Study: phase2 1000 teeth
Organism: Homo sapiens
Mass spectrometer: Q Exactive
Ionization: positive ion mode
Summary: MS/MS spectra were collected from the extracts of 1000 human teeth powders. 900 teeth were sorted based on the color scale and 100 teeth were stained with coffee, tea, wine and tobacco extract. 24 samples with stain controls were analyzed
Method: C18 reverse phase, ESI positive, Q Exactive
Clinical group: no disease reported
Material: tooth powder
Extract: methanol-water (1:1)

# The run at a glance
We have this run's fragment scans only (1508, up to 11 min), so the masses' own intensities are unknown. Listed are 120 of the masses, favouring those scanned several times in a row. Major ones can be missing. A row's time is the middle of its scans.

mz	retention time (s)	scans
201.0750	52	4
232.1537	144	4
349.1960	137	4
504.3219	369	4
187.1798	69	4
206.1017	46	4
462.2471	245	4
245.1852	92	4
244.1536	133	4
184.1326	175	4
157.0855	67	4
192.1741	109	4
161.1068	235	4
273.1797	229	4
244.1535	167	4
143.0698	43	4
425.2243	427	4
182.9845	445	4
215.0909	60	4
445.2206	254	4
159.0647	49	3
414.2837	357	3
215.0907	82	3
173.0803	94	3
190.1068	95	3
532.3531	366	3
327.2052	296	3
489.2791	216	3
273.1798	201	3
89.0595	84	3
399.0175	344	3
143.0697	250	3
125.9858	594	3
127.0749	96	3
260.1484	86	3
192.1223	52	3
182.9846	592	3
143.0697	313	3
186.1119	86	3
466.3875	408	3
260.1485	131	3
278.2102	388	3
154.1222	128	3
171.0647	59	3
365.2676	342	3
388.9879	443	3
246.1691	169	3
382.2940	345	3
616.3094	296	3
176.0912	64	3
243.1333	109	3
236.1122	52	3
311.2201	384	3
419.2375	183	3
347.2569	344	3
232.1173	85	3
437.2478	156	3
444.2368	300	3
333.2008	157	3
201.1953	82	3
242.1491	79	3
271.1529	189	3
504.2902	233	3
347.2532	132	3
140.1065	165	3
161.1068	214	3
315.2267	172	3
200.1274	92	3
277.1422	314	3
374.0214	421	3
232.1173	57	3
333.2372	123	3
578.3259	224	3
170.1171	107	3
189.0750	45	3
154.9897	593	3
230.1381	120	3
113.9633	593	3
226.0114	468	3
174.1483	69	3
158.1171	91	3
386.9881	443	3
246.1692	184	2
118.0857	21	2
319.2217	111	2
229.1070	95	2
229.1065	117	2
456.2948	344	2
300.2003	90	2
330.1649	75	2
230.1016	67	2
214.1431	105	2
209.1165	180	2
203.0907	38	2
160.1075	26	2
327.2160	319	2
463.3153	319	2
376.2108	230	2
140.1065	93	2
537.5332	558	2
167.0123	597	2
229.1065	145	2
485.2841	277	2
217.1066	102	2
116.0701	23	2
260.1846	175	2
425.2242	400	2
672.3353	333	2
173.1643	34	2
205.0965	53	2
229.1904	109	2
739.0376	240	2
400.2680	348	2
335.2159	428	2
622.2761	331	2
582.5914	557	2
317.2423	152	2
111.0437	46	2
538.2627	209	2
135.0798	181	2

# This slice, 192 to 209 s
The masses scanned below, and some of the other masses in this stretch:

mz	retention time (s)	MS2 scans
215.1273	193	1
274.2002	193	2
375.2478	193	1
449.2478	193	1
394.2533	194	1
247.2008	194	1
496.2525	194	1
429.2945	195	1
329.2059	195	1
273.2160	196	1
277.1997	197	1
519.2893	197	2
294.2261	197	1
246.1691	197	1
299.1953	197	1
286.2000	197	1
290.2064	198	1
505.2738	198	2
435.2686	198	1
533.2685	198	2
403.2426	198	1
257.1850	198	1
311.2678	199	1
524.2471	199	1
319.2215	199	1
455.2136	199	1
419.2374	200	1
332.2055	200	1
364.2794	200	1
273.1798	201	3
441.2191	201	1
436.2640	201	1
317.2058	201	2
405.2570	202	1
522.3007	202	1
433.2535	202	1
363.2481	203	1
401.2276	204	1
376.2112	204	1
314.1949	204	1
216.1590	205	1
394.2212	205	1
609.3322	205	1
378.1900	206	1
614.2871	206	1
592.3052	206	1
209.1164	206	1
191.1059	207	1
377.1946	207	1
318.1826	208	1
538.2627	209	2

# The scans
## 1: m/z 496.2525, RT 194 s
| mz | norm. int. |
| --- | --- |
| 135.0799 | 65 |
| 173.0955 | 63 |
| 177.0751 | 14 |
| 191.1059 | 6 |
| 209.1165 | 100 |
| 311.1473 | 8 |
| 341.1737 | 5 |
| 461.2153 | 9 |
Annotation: Likely formula C25H34O9 ([M+NH4]+, ion C25H38NO9+).
Peak formulas, by exact mass:
  m/z 135.0799 C9H11O+
  m/z 173.0955 C12H13O+
  m/z 177.0751 C7H13O5+
  m/z 191.1059 C12H15O2+
  m/z 209.1165 C12H17O3+
  m/z 311.1473 C16H23O6+ (loss of C9H15NO3)
  m/z 461.2153 C25H33O8+ (loss of H2O + NH3)

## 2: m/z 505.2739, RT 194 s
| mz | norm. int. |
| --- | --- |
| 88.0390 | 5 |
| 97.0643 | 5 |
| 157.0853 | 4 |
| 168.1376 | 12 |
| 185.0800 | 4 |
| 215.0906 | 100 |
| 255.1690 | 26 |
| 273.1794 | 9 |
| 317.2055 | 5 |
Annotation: Formula candidates: C23H41N2O10+ 0.74. If C23H41N2O10+: fragment formulas: 317.2055 C15H29N2O5+, 273.1794 C13H25N2O4+, 255.1690 C13H23N2O3+, 215.0906 C10H15O5+, 185.0800 C9H13O4+, 168.1376 C10H18NO+, 157.0853 C8H13O3+, 97.0643 C6H9O+, 88.0390 C3H6NO2+.

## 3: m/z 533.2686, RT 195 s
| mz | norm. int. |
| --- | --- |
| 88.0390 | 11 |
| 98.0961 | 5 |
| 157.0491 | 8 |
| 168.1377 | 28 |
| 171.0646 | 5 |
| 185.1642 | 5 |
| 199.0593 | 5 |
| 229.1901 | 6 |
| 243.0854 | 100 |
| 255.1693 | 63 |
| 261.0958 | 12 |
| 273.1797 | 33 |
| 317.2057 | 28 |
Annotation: Small ions: 168.1377 C10H18NO+, 157.0491 C7H9O4+, 98.0961 C6H12N+, 88.0390 C3H6NO2+.

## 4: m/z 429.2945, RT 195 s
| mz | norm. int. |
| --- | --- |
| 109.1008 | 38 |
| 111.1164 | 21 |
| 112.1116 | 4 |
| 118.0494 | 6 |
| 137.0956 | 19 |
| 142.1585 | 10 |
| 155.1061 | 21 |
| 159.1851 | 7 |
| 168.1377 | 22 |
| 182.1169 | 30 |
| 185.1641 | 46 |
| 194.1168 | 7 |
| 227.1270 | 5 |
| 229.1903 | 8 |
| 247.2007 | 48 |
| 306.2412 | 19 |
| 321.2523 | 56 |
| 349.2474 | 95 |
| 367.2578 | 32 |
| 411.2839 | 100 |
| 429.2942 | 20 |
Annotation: Likely formula C22H40N2O6 ([M+H]+, ion C22H41N2O6+).
Peak formulas, by exact mass:
  m/z 109.1008 C8H13+
  m/z 111.1164 C8H15+
  m/z 112.1116 C7H14N+
  m/z 118.0494 C4H8NO3+
  m/z 137.0956 C9H13O+
  m/z 142.1585 C9H20N+
  m/z 155.1061 C9H15O2+
  m/z 159.1851 C9H23N2+
  m/z 168.1377 C10H18NO+
  m/z 182.1169 C10H16NO2+
  m/z 185.1641 C10H21N2O+
  m/z 194.1168 C11H16NO2+
  m/z 227.1270 C12H19O4+
  m/z 229.1903 C12H25N2O2+
  m/z 247.2007 C12H27N2O3+ (loss of C10H14O3)
  m/z 306.2412 C19H32NO2+ (loss of C3H9NO4)
  m/z 321.2523 C19H33N2O2+ (loss of C3H8O4)
  m/z 349.2474 C20H33N2O3+
  m/z 367.2578 C20H35N2O4+ (loss of C2H6O2)
  m/z 411.2839 C22H39N2O5+ (loss of H2O)
  m/z 429.2942 C22H41N2O6+ (precursor)

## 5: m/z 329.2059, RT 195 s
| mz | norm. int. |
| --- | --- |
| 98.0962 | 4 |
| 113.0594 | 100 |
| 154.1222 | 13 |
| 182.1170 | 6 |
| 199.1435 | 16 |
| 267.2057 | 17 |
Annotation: Likely formula C16H28N2O5 ([M+H]+, ion C16H29N2O5+).
Peak formulas, by exact mass:
  m/z 98.0962 C6H12N+
  m/z 113.0594 C6H9O2+
  m/z 154.1222 C9H16NO+ (loss of C7H13NO4)
  m/z 182.1170 C10H16NO2+ (loss of C6H13NO3)
  m/z 199.1435 C10H19N2O2+ (loss of C6H10O3)
  m/z 267.2057 C15H27N2O2+ (loss of CH2O3)

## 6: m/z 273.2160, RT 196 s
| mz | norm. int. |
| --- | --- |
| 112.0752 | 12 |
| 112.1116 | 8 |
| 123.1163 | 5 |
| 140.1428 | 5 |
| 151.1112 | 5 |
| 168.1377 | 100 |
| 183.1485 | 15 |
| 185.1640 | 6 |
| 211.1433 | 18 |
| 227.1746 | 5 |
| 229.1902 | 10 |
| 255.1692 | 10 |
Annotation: Tentative composition C14H29N2O3+.
Peak formulas, by exact mass:
  m/z 112.0752 C6H10NO+ (loss of C8H19NO2)
  m/z 112.1116 C7H14N+ (loss of C7H15NO3)
  m/z 123.1163 C9H15+ (loss of C5H14N2O3)
  m/z 140.1428 C9H18N+ (loss of C5H11NO3)
  m/z 168.1377 C10H18NO+ (loss of C4H11NO2)
  m/z 183.1485 C10H19N2O+ (loss of C4H10O2)
  m/z 185.1640 C10H21N2O+ (loss of C4H8O2)
  m/z 211.1433 C11H19N2O2+
  m/z 227.1746 C12H23N2O2+ (loss of C2H6O)
  m/z 229.1902 C12H25N2O2+ (loss of C2H4O)

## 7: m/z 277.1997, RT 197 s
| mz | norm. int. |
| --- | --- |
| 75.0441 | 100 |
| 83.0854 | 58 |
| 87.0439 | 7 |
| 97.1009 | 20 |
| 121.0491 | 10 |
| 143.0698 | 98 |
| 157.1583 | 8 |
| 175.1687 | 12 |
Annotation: Tentative composition C14H29O5+.
Peak formulas, by exact mass:
  m/z 75.0441 C3H7O2+
  m/z 83.0854 C6H11+ (loss of C8H18O5)
  m/z 87.0439 C4H7O2+ (loss of C10H22O3)
  m/z 97.1009 C7H13+ (loss of C7H16O5)
  m/z 121.0491 C4H9O4+ (loss of C10H20O)
  m/z 143.0698 C7H11O3+
  m/z 157.1583 C10H21O+ (loss of C4H8O4)
  m/z 175.1687 C10H23O2+ (loss of C4H6O3)
Ranked candidates for C14H28O5 [M+H]+:
  2-ethyl-2-(4-hydroxy-2-methylpentyl)peroxyhexanoic acid, CCCCC(CC)(OOCC(C)CC(C)O)C(=O)O, p=0.07
  none of these, p=0.93

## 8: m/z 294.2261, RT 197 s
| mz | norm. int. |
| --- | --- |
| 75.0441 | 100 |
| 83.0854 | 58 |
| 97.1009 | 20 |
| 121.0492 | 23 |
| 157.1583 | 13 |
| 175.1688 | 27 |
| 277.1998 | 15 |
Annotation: Tentative composition C14H32NO5+.
Peak formulas, by exact mass:
  m/z 75.0441 C3H7O2+
  m/z 83.0854 C6H11+
  m/z 97.1009 C7H13+
  m/z 121.0492 C4H9O4+ (loss of C10H23NO)
  m/z 157.1583 C10H21O+ (loss of C4H11NO4)
  m/z 175.1688 C10H23O2+ (loss of C4H9NO3)
  m/z 277.1998 C14H29O5+ (loss of NH3)

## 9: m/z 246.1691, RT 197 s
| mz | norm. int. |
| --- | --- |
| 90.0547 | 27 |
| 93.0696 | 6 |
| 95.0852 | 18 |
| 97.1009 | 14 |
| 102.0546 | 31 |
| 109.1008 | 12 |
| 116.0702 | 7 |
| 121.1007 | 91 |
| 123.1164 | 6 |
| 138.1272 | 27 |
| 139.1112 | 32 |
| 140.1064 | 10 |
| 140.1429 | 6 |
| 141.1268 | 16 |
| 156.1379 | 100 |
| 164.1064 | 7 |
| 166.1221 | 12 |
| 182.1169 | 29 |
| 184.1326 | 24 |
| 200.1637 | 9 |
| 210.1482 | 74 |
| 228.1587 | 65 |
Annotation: Ion formula C12H24NO4+; adduct and structure open.
Peak formulas, by exact mass:
  m/z 90.0547 C3H8NO2+ (loss of C9H16O2)
  m/z 93.0696 C7H9+
  m/z 95.0852 C7H11+ (loss of C5H13NO4)
  m/z 97.1009 C7H13+ (loss of C5H11NO4)
  m/z 102.0546 C4H8NO2+ (loss of C8H16O2)
  m/z 109.1008 C8H13+ (loss of C4H11NO4)
  m/z 116.0702 C5H10NO2+ (loss of C7H14O2)
  m/z 121.1007 C9H13+
  m/z 123.1164 C9H15+ (loss of C3H9NO4)
  m/z 138.1272 C9H16N+ (loss of C3H8O4)
  m/z 139.1112 C9H15O+ (loss of C3H9NO3)
  m/z 140.1064 C8H14NO+ (loss of C4H10O3)
  m/z 140.1429 C9H18N+ (loss of C3H6O4)
  m/z 141.1268 C9H17O+ (loss of C3H7NO3)
  m/z 156.1379 C9H18NO+ (loss of C3H6O3)
  m/z 164.1064 C10H14NO+
  m/z 166.1221 C10H16NO+
  m/z 182.1169 C10H16NO2+
  m/z 184.1326 C10H18NO2+ (loss of C2H6O2)
  m/z 200.1637 C11H22NO2+ (loss of CH2O2)
  m/z 210.1482 C12H20NO2+ (loss of 2 H2O)
  m/z 228.1587 C12H22NO3+ (loss of H2O)

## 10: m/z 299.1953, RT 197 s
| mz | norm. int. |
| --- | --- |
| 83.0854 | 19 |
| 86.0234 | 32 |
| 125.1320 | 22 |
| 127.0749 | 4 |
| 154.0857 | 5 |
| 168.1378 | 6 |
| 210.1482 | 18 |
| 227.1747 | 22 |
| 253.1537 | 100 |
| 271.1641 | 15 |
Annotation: Likely formula C15H26N2O4 ([M+H]+, ion C15H27N2O4+).
Peak formulas, by exact mass:
  m/z 83.0854 C6H11+
  m/z 86.0234 C3H4NO2+
  m/z 125.1320 C9H17+ (loss of C6H10N2O4)
  m/z 127.0749 C7H11O2+ (loss of C8H16N2O2)
  m/z 154.0857 C8H12NO2+ (loss of C7H15NO2)
  m/z 168.1378 C10H18NO+ (loss of C5H9NO3)
  m/z 210.1482 C12H20NO2+ (loss of C3H7NO2)
  m/z 227.1747 C12H23N2O2+ (loss of C3H4O2)
  m/z 253.1537 C13H21N2O3+ (loss of C2H6O)
  m/z 271.1641 C13H23N2O4+ (loss of C2H4)

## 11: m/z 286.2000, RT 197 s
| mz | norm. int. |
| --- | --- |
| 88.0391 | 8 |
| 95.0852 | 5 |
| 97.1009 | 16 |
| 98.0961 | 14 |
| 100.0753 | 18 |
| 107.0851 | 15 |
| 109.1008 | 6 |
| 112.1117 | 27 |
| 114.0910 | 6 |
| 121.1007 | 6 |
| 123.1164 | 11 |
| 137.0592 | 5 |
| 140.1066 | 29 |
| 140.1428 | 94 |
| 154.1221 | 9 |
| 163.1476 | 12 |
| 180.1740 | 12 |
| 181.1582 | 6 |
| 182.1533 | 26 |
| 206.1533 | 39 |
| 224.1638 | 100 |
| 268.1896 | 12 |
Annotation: Ion formula C15H28NO4+; adduct and structure open.
Peak formulas, by exact mass:
  m/z 88.0391 C3H6NO2+ (loss of C12H22O2)
  m/z 95.0852 C7H11+ (loss of C8H17NO4)
  m/z 97.1009 C7H13+ (loss of C8H15NO4)
  m/z 98.0961 C6H12N+ (loss of C9H16O4)
  m/z 100.0753 C5H10NO+ (loss of C10H18O3)
  m/z 107.0851 C8H11+ (loss of C7H17NO4)
  m/z 109.1008 C8H13+ (loss of C7H15NO4)
  m/z 112.1117 C7H14N+ (loss of C8H14O4)
  m/z 114.0910 C6H12NO+ (loss of C9H16O3)
  m/z 121.1007 C9H13+ (loss of C6H15NO4)
  m/z 123.1164 C9H15+ (loss of C6H13NO4)
  m/z 137.0592 C8H9O2+
  m/z 140.1066 C8H14NO+ (loss of C7H14O3)
  m/z 140.1428 C9H18N+ (loss of C6H10O4)
  m/z 154.1221 C9H16NO+ (loss of C6H12O3)
  m/z 163.1476 C12H19+ (loss of C3H9NO4)
  m/z 180.1740 C12H22N+ (loss of C3H6O4)
  m/z 181.1582 C12H21O+ (loss of C3H7NO3)
  m/z 182.1533 C11H20NO+ (loss of C4H8O3)
  m/z 206.1533 C13H20NO+
  m/z 224.1638 C13H22NO2+ (loss of C2H6O2)
  m/z 268.1896 C15H26NO3+ (loss of H2O)

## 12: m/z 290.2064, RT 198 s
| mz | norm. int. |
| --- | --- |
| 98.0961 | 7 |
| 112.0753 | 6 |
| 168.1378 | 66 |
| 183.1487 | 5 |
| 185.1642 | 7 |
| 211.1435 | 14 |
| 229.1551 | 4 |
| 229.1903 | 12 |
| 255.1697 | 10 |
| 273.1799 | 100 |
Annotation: Ion formula C13H28N3O4+; adduct and structure open. Likely class: Carboxylic acids and derivatives.
Peak formulas, by exact mass:
  m/z 98.0961 C6H12N+ (loss of C7H16N2O4)
  m/z 112.0753 C6H10NO+ (loss of C7H18N2O3)
  m/z 168.1378 C10H18NO+ (loss of C3H10N2O3)
  m/z 183.1487 C10H19N2O+ (loss of C3H9NO3)
  m/z 185.1642 C10H21N2O+ (loss of C3H7NO3)
  m/z 211.1435 C11H19N2O2+
  m/z 229.1903 C12H25N2O2+ (loss of CH3NO2)
  m/z 255.1697 C13H23N2O3+ (loss of H2O + NH3)
  m/z 273.1799 C13H25N2O4+ (loss of NH3)

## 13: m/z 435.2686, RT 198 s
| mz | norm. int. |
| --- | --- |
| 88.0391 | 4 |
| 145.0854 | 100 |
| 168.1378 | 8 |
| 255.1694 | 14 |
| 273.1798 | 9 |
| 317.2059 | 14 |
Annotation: Formula candidates: C20H39N2O8+ 0.83. If C20H39N2O8+: assigned ions: 317.2059 C15H29N2O5+, 273.1798 C13H25N2O4+, 255.1694 C13H23N2O3+, 168.1378 C10H18NO+, 145.0854 C7H13O3+, 88.0391 C3H6NO2+.

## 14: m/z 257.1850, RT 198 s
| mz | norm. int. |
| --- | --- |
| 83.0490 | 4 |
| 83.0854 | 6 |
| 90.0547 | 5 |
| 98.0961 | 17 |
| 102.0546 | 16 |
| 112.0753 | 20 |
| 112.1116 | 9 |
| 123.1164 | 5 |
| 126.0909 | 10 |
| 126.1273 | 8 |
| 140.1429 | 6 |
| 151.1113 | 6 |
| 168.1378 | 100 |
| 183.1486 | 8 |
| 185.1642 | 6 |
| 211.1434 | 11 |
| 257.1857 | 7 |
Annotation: Likely formula C13H24N2O3 ([M+H]+, ion C13H25N2O3+).
Peak formulas, by exact mass:
  m/z 83.0490 C5H7O+ (loss of C8H18N2O2)
  m/z 83.0854 C6H11+ (loss of C7H14N2O3)
  m/z 90.0547 C3H8NO2+ (loss of C10H17NO)
  m/z 98.0961 C6H12N+ (loss of C7H13NO3)
  m/z 102.0546 C4H8NO2+ (loss of C9H17NO)
  m/z 112.0753 C6H10NO+ (loss of C7H15NO2)
  m/z 112.1116 C7H14N+ (loss of C6H11NO3)
  m/z 123.1164 C9H15+ (loss of C4H10N2O3)
  m/z 126.0909 C7H12NO+ (loss of C6H13NO2)
  m/z 126.1273 C8H16N+ (loss of C5H9NO3)
  m/z 140.1429 C9H18N+ (loss of C4H7NO3)
  m/z 151.1113 C10H15O+ (loss of C3H10N2O2)
  m/z 168.1378 C10H18NO+ (loss of C3H7NO2)
  m/z 183.1486 C10H19N2O+ (loss of C3H6O2)
  m/z 185.1642 C10H21N2O+ (loss of C3H4O2)
  m/z 211.1434 C11H19N2O2+ (loss of C2H6O)
  m/z 257.1857 C13H25N2O3+ (precursor)

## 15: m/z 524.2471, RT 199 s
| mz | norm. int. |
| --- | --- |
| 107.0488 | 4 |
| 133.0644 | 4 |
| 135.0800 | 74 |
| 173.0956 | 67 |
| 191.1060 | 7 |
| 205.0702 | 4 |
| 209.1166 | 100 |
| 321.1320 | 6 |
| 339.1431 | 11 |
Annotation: Likely formula C26H34O10 ([M+NH4]+, ion C26H38NO10+).
Peak formulas, by exact mass:
  m/z 107.0488 C7H7O+
  m/z 133.0644 C9H9O+
  m/z 135.0800 C9H11O+
  m/z 173.0956 C12H13O+
  m/z 191.1060 C12H15O2+
  m/z 205.0702 C8H13O6+
  m/z 209.1166 C12H17O3+
  m/z 321.1320 C17H21O6+
  m/z 339.1431 C17H23O7+ (loss of C9H15NO3)

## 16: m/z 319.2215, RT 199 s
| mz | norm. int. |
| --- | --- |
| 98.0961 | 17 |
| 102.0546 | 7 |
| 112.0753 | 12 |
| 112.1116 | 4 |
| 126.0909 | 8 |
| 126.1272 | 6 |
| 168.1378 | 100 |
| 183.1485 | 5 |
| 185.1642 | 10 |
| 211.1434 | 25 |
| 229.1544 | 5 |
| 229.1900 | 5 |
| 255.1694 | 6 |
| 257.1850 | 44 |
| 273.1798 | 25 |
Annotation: Likely formula C15H30N2O5 ([M+H]+, ion C15H31N2O5+).
Peak formulas, by exact mass:
  m/z 98.0961 C6H12N+
  m/z 102.0546 C4H8NO2+
  m/z 112.0753 C6H10NO+
  m/z 112.1116 C7H14N+
  m/z 126.0909 C7H12NO+ (loss of C8H19NO4)
  m/z 126.1272 C8H16N+ (loss of C7H15NO5)
  m/z 168.1378 C10H18NO+ (loss of C5H13NO4)
  m/z 183.1485 C10H19N2O+ (loss of C5H12O4)
  m/z 185.1642 C10H21N2O+ (loss of C5H10O4)
  m/z 229.1544 C11H21N2O3+ (loss of C4H10O2)
  m/z 229.1900 C12H25N2O2+ (loss of C3H6O3)
  m/z 255.1694 C13H23N2O3+
  m/z 257.1850 C13H25N2O3+ (loss of C2H6O2)
  m/z 273.1798 C13H25N2O4+ (loss of C2H6O)

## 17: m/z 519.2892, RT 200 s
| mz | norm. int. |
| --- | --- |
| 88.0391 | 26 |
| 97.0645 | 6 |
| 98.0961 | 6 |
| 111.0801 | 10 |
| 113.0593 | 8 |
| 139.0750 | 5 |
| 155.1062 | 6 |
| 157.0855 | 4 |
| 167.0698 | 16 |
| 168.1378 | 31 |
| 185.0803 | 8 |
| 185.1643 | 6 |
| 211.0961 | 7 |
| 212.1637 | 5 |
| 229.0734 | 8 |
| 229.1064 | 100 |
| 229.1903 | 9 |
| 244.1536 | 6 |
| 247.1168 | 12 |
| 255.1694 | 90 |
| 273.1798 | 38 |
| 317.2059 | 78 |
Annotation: Likely formula C24H42N2O10 ([M+H]+, ion C24H43N2O10+).
Peak formulas, by exact mass:
  m/z 88.0391 C3H6NO2+
  m/z 97.0645 C6H9O+
  m/z 98.0961 C6H12N+
  m/z 111.0801 C7H11O+
  m/z 113.0593 C6H9O2+
  m/z 139.0750 C8H11O2+
  m/z 155.1062 C9H15O2+
  m/z 157.0855 C8H13O3+
  m/z 167.0698 C9H11O3+
  m/z 168.1378 C10H18NO+
  m/z 185.0803 C9H13O4+
  m/z 185.1643 C10H21N2O+
  m/z 211.0961 C11H15O4+
  m/z 212.1637 C12H22NO2+
  m/z 229.1064 C11H17O5+
  m/z 229.1903 C12H25N2O2+
  m/z 244.1536 C12H22NO4+
  m/z 247.1168 C11H19O6+
  m/z 255.1694 C13H23N2O3+
  m/z 273.1798 C13H25N2O4+
  m/z 317.2059 C15H29N2O5+

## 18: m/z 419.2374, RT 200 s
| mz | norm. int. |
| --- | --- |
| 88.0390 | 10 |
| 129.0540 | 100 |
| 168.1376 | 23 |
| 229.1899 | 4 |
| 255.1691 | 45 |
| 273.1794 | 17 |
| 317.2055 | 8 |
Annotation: Likely formula C19H34N2O8 ([M+H]+, ion C19H35N2O8+).
Peak formulas, by exact mass:
  m/z 88.0390 C3H6NO2+
  m/z 129.0540 C6H9O3+
  m/z 168.1376 C10H18NO+
  m/z 229.1899 C12H25N2O2+ (loss of C7H10O6)
  m/z 255.1691 C13H23N2O3+ (loss of C6H12O5)
  m/z 273.1794 C13H25N2O4+ (loss of C6H10O4)
  m/z 317.2055 C15H29N2O5+ (loss of C4H6O3)

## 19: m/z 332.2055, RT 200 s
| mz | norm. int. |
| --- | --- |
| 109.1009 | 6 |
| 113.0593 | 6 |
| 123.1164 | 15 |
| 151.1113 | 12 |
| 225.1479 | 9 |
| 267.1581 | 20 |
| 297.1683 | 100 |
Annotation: Ion formula C16H30NO6+; adduct and structure open.
Peak formulas, by exact mass:
  m/z 109.1009 C8H13+
  m/z 113.0593 C6H9O2+
  m/z 123.1164 C9H15+
  m/z 151.1113 C10H15O+ (loss of C6H15NO5)
  m/z 225.1479 C13H21O3+ (loss of C3H9NO3)
  m/z 267.1581 C15H23O4+
  m/z 297.1683 C16H25O5+ (loss of H2O + NH3)

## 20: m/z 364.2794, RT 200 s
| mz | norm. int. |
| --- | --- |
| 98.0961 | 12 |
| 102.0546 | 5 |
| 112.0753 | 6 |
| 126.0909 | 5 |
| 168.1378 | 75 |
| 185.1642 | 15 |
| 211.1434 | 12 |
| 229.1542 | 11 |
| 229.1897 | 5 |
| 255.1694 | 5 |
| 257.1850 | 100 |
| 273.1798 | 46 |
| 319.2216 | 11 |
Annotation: Mass differences fit C2H7N to 319.2216. Small ions: 112.0753 C6H10NO+, 98.0961 C6H12N+.

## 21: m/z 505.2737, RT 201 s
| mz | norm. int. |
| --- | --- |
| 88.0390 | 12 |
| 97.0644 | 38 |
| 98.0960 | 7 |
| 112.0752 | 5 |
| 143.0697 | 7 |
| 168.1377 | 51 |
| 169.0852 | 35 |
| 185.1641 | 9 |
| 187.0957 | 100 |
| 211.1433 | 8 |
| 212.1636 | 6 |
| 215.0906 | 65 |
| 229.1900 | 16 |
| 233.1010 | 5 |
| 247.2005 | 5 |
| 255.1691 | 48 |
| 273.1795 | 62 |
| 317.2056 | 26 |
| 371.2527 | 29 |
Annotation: Formula candidates: C23H41N2O10+ 0.90. If right, neutral C23H40N2O10, [M+H]+. If C23H41N2O10+: assigned ions: 371.2527 C19H35N2O5+, 317.2056 C15H29N2O5+, 273.1795 C13H25N2O4+, 255.1691 C13H23N2O3+, 247.2005 C12H27N2O3+, 233.1010 C10H17O6+, 229.1900 C12H25N2O2+, 215.0906 C10H15O5+, 212.1636 C12H22NO2+, 211.1433 C11H19N2O2+, 187.0957 C9H15O4+, 185.1641 C10H21N2O+, 169.0852 C9H13O3+, 168.1377 C10H18NO+, 143.0697 C7H11O3+, 112.0752 C6H10NO+, 98.0960 C6H12N+, 97.0644 C6H9O+, 88.0390 C3H6NO2+.

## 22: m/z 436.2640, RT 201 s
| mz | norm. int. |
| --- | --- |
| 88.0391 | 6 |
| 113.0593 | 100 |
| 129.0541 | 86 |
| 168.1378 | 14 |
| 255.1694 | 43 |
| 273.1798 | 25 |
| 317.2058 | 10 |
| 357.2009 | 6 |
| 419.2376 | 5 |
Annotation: Elutes with scan 18, and the two masses fit one molecule, C19H34N2O8, as [M+H]+ there and [M+NH4]+ here. That would make the ion C19H38N3O8+.
Peak formulas, by exact mass:
  m/z 88.0391 C3H6NO2+
  m/z 113.0593 C6H9O2+
  m/z 129.0541 C6H9O3+
  m/z 168.1378 C10H18NO+
  m/z 255.1694 C13H23N2O3+ (loss of C6H15NO5)
  m/z 273.1798 C13H25N2O4+ (loss of C6H13NO4)
  m/z 317.2058 C15H29N2O5+ (loss of C4H9NO3)
  m/z 357.2009 C17H29N2O6+
  m/z 419.2376 C19H35N2O8+ (loss of NH3)

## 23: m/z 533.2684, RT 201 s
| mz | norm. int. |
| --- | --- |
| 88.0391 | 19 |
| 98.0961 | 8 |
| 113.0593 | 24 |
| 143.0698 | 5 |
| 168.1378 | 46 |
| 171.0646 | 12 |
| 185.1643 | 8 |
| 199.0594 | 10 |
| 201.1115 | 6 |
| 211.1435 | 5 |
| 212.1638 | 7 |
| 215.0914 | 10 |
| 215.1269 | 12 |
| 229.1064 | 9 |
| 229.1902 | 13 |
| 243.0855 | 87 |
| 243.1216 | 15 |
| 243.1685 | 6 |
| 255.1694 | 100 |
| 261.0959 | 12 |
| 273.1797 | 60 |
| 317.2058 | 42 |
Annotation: Small ions: 171.0646 C8H11O4+, 168.1378 C10H18NO+, 113.0593 C6H9O2+, 98.0961 C6H12N+, 88.0391 C3H6NO2+.

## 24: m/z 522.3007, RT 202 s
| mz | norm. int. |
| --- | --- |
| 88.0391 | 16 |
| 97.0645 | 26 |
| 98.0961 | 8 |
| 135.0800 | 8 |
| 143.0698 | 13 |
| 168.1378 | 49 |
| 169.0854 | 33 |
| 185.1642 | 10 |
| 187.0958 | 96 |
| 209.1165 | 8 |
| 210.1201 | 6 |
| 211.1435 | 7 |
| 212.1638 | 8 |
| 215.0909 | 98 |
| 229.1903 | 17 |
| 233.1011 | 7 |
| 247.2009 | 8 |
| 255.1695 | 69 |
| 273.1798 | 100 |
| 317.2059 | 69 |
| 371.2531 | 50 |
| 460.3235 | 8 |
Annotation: Formula candidates: C23H44N3O10+ 0.38; C24H48N3O5S2+ 0.22. Small ions: 168.1378 C10H18NO+, 143.0698 C7H11O3+, 135.0800 C9H11O+, 98.0961 C6H12N+, 97.0645 C6H9O+, 88.0391 C3H6NO2+.

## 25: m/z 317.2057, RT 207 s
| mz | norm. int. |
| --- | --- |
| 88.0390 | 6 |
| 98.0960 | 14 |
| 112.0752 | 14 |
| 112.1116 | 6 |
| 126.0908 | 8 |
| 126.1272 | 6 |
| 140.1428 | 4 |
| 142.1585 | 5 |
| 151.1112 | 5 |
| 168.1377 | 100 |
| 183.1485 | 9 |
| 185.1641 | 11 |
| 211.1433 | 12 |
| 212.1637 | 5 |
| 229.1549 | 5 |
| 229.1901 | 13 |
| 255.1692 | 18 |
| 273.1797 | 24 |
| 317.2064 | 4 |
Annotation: Likely formula C15H28N2O5 ([M+H]+, ion C15H29N2O5+).
Peak formulas, by exact mass:
  m/z 88.0390 C3H6NO2+
  m/z 98.0960 C6H12N+
  m/z 112.0752 C6H10NO+
  m/z 112.1116 C7H14N+
  m/z 126.0908 C7H12NO+ (loss of C8H17NO4)
  m/z 126.1272 C8H16N+ (loss of C7H13NO5)
  m/z 140.1428 C9H18N+ (loss of C6H11NO5)
  m/z 142.1585 C9H20N+ (loss of C6H9NO5)
  m/z 151.1112 C10H15O+ (loss of C5H14N2O4)
  m/z 168.1377 C10H18NO+ (loss of C5H11NO4)
  m/z 183.1485 C10H19N2O+ (loss of C5H10O4)
  m/z 185.1641 C10H21N2O+ (loss of C5H8O4)
  m/z 211.1433 C11H19N2O2+ (loss of C4H10O3)
  m/z 212.1637 C12H22NO2+ (loss of C3H7NO3)
  m/z 229.1549 C11H21N2O3+ (loss of C4H8O2)
  m/z 229.1901 C12H25N2O2+ (loss of C3H4O3)
  m/z 255.1692 C13H23N2O3+ (loss of C2H6O2)
  m/z 273.1797 C13H25N2O4+ (loss of C2H4O)
  m/z 317.2064 C15H29N2O5+ (precursor)

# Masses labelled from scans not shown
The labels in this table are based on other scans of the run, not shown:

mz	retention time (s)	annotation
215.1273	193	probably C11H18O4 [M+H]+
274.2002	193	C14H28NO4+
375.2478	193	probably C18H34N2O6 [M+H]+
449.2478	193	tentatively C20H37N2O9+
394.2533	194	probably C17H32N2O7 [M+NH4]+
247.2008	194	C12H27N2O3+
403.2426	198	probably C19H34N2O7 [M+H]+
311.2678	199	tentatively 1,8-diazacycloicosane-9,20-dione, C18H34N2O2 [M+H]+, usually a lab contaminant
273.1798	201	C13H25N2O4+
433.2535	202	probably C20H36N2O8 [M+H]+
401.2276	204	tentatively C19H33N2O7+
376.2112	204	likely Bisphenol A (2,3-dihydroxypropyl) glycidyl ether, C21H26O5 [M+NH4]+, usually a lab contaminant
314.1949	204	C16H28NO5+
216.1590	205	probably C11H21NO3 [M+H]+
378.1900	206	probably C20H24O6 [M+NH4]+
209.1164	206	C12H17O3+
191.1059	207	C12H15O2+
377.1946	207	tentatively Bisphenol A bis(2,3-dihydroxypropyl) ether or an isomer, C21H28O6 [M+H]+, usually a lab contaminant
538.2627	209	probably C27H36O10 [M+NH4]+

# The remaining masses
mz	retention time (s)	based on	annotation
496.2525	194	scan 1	probably C25H34O9 [M+NH4]+
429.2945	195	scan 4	probably C22H40N2O6 [M+H]+
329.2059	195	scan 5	probably C16H28N2O5 [M+H]+
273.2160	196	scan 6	tentatively C14H29N2O3+
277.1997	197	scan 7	tentatively C14H29O5+
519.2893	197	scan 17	probably C24H42N2O10 [M+H]+
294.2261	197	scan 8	tentatively C14H32NO5+
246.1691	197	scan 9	C12H24NO4+
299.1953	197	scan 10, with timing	probably [M+H-H2O]+ of the molecule that gives 317.2058 (C15H28N2O5)
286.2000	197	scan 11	C15H28NO4+
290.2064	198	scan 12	C13H28N3O4+
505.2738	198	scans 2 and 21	not assigned
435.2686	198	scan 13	not assigned
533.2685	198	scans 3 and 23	not assigned
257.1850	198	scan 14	probably C13H24N2O3 [M+H]+
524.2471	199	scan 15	probably C26H34O10 [M+NH4]+
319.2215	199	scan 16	probably C15H30N2O5 [M+H]+
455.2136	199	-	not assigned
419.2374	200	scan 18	probably C19H34N2O8 [M+H]+
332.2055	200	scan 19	C16H30NO6+
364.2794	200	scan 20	not assigned
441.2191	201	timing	probably [M+Na]+ of the molecule that gives 419.2374 (C19H34N2O8)
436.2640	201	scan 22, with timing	probably [M+NH4]+ of the molecule that gives 419.2374 (C19H34N2O8)
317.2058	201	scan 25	probably C15H28N2O5 [M+H]+
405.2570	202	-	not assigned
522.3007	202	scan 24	not assigned
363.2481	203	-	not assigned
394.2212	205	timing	probably [M+NH4]+ of the molecule that gives 377.1946 (tentatively Bisphenol A bis(2,3-dihydroxypropyl) ether or an isomer), usually a lab contaminant
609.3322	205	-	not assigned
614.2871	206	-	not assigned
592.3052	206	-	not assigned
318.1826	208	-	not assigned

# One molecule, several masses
- At 200 s, 3 masses probably come from one molecule, C19H34N2O8: 419.2374 [M+H]+, 441.2191 [M+Na]+ and 436.2640 [M+NH4]+.
- At 201 s, 2 masses probably come from one molecule, C15H28N2O5: 317.2058 [M+H]+ and 299.1953 [M+H-H2O]+.
- At 207 s, 2 masses probably come from one molecule, tentatively Bisphenol A bis(2,3-dihydroxypropyl) ether or an isomer (C21H28O6), usually a lab contaminant: 377.1946 [M+H]+ and 394.2212 [M+NH4]+.